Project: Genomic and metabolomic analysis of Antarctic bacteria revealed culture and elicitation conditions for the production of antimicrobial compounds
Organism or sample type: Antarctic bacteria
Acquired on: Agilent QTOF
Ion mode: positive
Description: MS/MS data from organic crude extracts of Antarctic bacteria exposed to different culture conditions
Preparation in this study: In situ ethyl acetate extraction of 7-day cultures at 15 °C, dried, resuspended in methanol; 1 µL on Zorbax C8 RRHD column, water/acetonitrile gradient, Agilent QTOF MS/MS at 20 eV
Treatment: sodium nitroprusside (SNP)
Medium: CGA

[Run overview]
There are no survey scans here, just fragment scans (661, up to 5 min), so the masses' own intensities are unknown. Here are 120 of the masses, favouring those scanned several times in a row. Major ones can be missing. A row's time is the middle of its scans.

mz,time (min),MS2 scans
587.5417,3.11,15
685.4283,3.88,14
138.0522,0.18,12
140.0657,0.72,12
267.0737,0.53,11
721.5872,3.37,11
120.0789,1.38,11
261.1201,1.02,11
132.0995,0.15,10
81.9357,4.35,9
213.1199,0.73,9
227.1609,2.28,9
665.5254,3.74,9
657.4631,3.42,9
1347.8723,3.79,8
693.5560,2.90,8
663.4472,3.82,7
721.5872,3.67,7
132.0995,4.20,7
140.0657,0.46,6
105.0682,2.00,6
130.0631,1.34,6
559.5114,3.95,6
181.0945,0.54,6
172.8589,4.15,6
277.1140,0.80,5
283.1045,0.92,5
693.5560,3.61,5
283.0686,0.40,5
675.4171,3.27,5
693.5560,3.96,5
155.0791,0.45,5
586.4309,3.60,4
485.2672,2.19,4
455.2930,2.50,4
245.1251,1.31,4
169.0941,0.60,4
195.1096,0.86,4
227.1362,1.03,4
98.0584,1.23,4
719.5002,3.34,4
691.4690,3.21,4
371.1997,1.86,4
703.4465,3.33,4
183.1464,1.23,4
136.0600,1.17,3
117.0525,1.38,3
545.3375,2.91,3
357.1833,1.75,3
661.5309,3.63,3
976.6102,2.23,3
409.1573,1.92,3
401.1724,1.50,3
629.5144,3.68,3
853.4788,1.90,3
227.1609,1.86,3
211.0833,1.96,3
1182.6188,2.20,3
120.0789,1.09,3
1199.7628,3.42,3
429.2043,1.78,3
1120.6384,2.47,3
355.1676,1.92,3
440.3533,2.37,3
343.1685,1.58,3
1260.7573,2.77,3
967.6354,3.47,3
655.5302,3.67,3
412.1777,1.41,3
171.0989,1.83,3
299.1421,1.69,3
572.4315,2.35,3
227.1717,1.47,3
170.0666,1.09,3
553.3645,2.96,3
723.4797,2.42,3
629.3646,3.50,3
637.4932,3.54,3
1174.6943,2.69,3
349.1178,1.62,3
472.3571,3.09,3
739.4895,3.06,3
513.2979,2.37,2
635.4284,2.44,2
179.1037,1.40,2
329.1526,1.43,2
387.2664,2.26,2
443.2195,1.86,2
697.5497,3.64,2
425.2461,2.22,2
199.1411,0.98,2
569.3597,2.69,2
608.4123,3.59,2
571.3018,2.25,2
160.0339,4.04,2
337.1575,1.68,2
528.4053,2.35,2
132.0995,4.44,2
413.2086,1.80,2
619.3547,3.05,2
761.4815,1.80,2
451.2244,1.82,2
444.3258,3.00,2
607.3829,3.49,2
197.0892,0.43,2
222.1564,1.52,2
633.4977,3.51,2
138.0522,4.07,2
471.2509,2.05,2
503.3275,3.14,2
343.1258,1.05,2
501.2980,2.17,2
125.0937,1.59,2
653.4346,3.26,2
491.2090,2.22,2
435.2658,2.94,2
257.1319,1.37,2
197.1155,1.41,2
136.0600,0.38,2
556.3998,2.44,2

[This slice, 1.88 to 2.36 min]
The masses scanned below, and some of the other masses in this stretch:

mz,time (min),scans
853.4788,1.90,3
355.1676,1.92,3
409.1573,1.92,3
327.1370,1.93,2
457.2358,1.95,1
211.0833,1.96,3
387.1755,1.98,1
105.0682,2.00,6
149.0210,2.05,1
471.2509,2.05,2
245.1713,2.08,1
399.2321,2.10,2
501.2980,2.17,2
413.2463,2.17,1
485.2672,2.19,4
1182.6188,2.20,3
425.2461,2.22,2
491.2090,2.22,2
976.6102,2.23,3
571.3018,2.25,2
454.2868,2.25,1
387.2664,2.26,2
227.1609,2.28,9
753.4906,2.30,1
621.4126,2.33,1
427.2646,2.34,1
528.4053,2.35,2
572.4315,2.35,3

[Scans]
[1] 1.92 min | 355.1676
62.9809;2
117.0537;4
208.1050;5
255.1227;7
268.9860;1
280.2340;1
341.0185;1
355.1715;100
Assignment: C16H28NaO7+; most likely C16H28O7 as [M+Na]+. No structure assigned. This scan alone may not settle the call.
Structure candidates for C16H28O7 [M+Na]+, most likely first:
  CCCCCC(O)CC(=O)OC(C)CC(=O)OC(C)CC(=O)O (in silico) (0.11)
  something else (0.89)
Peak formulas, by exact mass:
  355.1715 C16H28NaO7+ (precursor)
  255.1227 C13H19O5+
  117.0537 C5H9O3+

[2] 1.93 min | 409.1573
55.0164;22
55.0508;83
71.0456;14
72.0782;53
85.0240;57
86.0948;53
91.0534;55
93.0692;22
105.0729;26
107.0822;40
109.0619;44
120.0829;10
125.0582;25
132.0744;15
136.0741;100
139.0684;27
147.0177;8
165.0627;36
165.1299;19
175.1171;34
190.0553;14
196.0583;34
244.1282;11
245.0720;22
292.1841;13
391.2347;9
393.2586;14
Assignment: Low-mass fragments fit 86.0948 C5H12N+, 55.0164 C3H3O+. Possible markers: 86.0948 (leucine or isoleucine immonium). Formula: undetermined. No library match.

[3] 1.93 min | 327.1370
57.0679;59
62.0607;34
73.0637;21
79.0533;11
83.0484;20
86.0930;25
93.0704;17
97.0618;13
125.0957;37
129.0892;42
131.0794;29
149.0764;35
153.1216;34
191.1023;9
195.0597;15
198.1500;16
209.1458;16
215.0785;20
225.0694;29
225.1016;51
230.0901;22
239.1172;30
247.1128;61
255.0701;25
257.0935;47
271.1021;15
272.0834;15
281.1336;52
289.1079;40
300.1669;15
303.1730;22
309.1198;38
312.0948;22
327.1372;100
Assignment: Precursor loses CH2O2 to 281.1336. Low-mass fragments fit 93.0704 C7H9+, 62.0607 C2H8NO+. Formula: undetermined. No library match.

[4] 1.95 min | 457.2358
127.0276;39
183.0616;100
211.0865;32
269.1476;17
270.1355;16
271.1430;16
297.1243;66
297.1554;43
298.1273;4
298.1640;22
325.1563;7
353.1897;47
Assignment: Ranked ion formulas (unconfirmed): C22H37N2O6S+ 0.10. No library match.

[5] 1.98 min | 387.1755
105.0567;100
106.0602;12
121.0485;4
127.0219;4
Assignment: Tentative composition C22H27O6+. This scan alone may not settle the call. Some main peaks are unassigned, so the spectrum may be mixed.

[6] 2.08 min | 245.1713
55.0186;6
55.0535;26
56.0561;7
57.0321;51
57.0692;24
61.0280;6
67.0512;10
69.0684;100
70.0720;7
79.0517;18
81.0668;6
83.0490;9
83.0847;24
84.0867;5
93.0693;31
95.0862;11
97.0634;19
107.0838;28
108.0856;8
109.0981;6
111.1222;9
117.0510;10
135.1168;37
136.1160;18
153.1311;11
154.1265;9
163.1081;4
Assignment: Tentative composition C13H25O4+.
Peak formulas, by exact mass:
  135.1168 C10H15+
  107.0838 C8H11+
  97.0634 C6H9O+
  95.0862 C7H11+
  93.0693 C7H9+
  83.0847 C6H11+
  83.0490 C5H7O+
  69.0684 C5H9+
  61.0280 C2H5O2+
  57.0692 C4H9+
  57.0321 C3H5O+
  55.0535 C4H7+
  55.0186 C3H3O+

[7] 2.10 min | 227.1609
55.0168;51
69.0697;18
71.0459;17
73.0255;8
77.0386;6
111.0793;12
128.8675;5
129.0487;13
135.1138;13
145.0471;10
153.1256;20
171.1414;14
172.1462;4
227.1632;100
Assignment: The ion is C13H23O3+. This scan alone may not settle the call.
Structure candidates for C13H22O3 [M+H]+, most likely first:
  oxiran-2-ylmethyl dec-2-enoate, CCCCCCCC=CC(=O)OCC1CO1 (0.21)
  something else (0.79)
Peak formulas, by exact mass:
  227.1632 C13H23O3+ (precursor)
  153.1256 C10H17O+
  111.0793 C7H11O+
  77.0386 C6H5+
  69.0697 C5H9+
  55.0168 C3H3O+

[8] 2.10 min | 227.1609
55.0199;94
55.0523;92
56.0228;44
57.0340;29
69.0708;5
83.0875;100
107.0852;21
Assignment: The ion is C13H23O3+. This scan alone may not settle the call. Some main peaks are unassigned, so the spectrum may be mixed.

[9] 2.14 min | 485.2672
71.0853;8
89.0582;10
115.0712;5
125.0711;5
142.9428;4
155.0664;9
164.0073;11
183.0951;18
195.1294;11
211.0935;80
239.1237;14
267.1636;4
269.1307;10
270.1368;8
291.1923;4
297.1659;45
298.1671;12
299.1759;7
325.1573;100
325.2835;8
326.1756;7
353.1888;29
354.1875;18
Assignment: Tentative composition C24H41N2O6S+.
Structure candidates for C24H40N2O6S [M+H]+, most likely first:
  C#CCOCCOCCOCCOCCCC(=O)CCCCC1SCC2NC(=O)N(CC)C21 (0.39)
  something else (0.61)
Peak formulas, by exact mass:
  326.1756 C17H28NO3S+
  325.2835 C19H37N2O2+
  325.1573 C16H25N2O3S+
  299.1759 C15H27N2O2S+
  297.1659 C16H25O5+
  270.1368 C10H24NO5S+
  269.1307 C13H21N2O2S+
  267.1636 C12H27O4S+
  239.1237 C8H19N2O6+
  211.0935 C6H15N2O6+
  155.0664 C3H11N2O5+
  125.0711 C6H9N2O+
  71.0853 C5H11+

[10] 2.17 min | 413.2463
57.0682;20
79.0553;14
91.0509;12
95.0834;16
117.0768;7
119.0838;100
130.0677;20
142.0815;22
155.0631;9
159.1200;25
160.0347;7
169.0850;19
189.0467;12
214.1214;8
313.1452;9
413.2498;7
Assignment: Low-mass fragments fit 79.0553 C6H7+, 57.0682 C4H9+. Ranked ion formulas (unconfirmed): C21H37N2O4S+ 0.16. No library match.

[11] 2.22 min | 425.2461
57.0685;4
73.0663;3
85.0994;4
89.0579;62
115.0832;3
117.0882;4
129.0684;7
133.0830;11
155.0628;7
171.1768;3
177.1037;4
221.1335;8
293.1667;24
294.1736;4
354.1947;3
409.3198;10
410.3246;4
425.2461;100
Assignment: Low-mass fragments fit 89.0579 C4H9O2+, 85.0994 C6H13+, 57.0685 C4H9+. Possible markers: 89.0579 (polyethylene glycol unit). Formula: undetermined. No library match.

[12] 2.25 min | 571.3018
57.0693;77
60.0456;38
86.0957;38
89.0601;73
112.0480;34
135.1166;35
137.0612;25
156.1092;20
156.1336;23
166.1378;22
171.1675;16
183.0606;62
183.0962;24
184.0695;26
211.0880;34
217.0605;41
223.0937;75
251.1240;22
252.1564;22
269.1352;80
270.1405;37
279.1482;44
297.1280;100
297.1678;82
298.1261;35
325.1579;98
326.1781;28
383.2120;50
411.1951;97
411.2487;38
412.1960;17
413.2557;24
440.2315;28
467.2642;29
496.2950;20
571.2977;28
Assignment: Low-mass fragments fit 135.1166 C10H15+, 89.0601 C4H9O2+, 86.0957 C5H12N+, 60.0456 C2H6NO+, 57.0693 C4H9+. Possible markers: 89.0601 (polyethylene glycol unit), 86.0957 (leucine or isoleucine immonium). Formula: undetermined. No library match.

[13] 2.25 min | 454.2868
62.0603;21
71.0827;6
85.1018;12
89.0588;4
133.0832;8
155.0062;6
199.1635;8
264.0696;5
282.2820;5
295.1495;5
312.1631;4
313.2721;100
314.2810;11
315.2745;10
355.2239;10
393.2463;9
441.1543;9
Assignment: A weak lead: LPE 16:0, C21H44NO7P, [M+H]+. This scan alone may not settle the call.
Peak formulas, by exact mass:
  355.2239 C16H36O6P+
  313.2721 C19H37O3+
  89.0588 C4H9O2+
  85.1018 C6H13+
  62.0603 C2H8NO+

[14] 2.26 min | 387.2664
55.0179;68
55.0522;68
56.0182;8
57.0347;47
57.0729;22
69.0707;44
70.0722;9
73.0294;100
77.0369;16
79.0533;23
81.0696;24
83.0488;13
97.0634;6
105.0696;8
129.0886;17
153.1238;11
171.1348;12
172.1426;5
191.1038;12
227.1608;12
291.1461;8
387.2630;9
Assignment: [M+Na]+ of C19H40O6; best candidate, uncertain: 3,6,9,12,15-Pentaoxatetracosan-1-ol, CCCCCCCCCOCCOCCOCCOCCOCCO. Another ion of the same compound would help confirm this.
Peak formulas, by exact mass:
  227.1608 C11H24NaO3+
  153.1238 C8H18NaO+
  105.0696 C8H9+
  83.0488 C5H7O+
  81.0696 C6H9+
  79.0533 C6H7+
  73.0294 C3H5O2+
  69.0707 C5H9+
  57.0347 C3H5O+
  55.0179 C3H3O+

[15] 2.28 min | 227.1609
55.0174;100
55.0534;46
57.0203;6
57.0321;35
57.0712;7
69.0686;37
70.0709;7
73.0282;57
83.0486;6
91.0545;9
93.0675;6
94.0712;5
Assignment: C13H23O3+; most likely C13H22O3 as [M+H]+. No structure assigned.
Structure candidates for C13H22O3 [M+H]+, most likely first:
  8-ethenoxyoctyl prop-2-enoate, C=COCCCCCCCCOC(=O)C=C (0.12)
  something else (0.88)
Peak formulas, by exact mass:
  91.0545 C7H7+
  83.0486 C5H7O+
  73.0282 C3H5O2+
  69.0686 C5H9+
  57.0712 C4H9+
  57.0321 C3H5O+
  55.0534 C4H7+
  55.0174 C3H3O+

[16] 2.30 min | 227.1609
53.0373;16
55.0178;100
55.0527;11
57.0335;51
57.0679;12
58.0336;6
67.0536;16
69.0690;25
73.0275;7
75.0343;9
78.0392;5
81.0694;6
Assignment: C13H23O3+; most likely C13H22O3 as [M+H]+. No structure assigned.
Structure candidates for C13H22O3 [M+H]+, most likely first:
  8-ethenoxyoctyl prop-2-enoate, C=COCCCCCCCCOC(=O)C=C (0.12)
  something else (0.88)
Peak formulas, by exact mass:
  81.0694 C6H9+
  73.0275 C3H5O2+
  69.0690 C5H9+
  67.0536 C5H7+
  57.0335 C3H5O+
  55.0527 C4H7+
  55.0178 C3H3O+
  53.0373 C4H5+

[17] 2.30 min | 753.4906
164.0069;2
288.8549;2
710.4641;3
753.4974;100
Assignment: Tentative composition C36H74NaO14+. Another ion of the same compound would help confirm this.

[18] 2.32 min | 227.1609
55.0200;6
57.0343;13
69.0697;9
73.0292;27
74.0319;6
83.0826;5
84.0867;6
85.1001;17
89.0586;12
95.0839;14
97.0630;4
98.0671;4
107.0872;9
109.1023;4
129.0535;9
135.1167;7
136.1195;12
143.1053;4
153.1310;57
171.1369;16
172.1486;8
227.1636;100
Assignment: The ion is C13H23O3+. This scan alone may not settle the call.
Structure candidates for C13H22O3 [M+H]+, most likely first:
  oxiran-2-ylmethyl dec-2-enoate, CCCCCCCC=CC(=O)OCC1CO1 (0.21)
  something else (0.79)
Peak formulas, by exact mass:
  227.1636 C13H23O3+ (precursor)
  171.1369 C10H19O2+
  143.1053 C8H15O2+
  135.1167 C10H15+
  129.0535 C6H9O3+
  109.1023 C8H13+
  97.0630 C6H9O+
  95.0839 C7H11+
  85.1001 C6H13+
  73.0292 C3H5O2+
  69.0697 C5H9+
  57.0343 C3H5O+

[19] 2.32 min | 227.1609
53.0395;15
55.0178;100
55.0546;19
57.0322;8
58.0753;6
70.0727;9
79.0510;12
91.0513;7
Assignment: C13H23O3+; most likely C13H22O3 as [M+H]+. No structure assigned.
Structure candidates for C13H22O3 [M+H]+, most likely first:
  8-ethenoxyoctyl prop-2-enoate, C=COCCCCCCCCOC(=O)C=C (0.12)
  something else (0.88)
Peak formulas, by exact mass:
  57.0322 C3H5O+
  55.0546 C4H7+
  55.0178 C3H3O+
  53.0395 C4H5+

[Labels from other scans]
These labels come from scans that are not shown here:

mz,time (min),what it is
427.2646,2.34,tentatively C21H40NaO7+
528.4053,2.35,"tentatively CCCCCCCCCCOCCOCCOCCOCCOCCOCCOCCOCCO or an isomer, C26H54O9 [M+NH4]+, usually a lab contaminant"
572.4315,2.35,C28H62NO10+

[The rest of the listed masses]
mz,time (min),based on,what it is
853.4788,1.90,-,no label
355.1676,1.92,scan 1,probably C16H28O7 [M+Na]+
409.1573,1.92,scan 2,no label
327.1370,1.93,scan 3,no label
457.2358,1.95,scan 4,no label
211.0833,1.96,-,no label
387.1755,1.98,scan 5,tentatively C22H27O6+ (the spectrum may be mixed)
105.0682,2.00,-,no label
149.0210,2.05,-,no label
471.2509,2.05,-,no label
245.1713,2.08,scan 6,tentatively C13H25O4+
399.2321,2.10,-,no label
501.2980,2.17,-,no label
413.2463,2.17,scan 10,no label
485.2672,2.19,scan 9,tentatively C24H41N2O6S+
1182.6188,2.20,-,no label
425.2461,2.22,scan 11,no label
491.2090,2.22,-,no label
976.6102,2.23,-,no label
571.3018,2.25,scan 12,no label
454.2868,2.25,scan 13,"tentatively LPE 16:0, C21H44NO7P [M+H]+"
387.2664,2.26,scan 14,"tentatively 3,6,9,12,15-Pentaoxatetracosan-1-ol, C19H40O6 [M+Na]+, usually a lab contaminant"
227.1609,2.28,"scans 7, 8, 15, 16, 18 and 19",probably C13H22O3 [M+H]+
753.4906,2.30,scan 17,tentatively C36H74NaO14+
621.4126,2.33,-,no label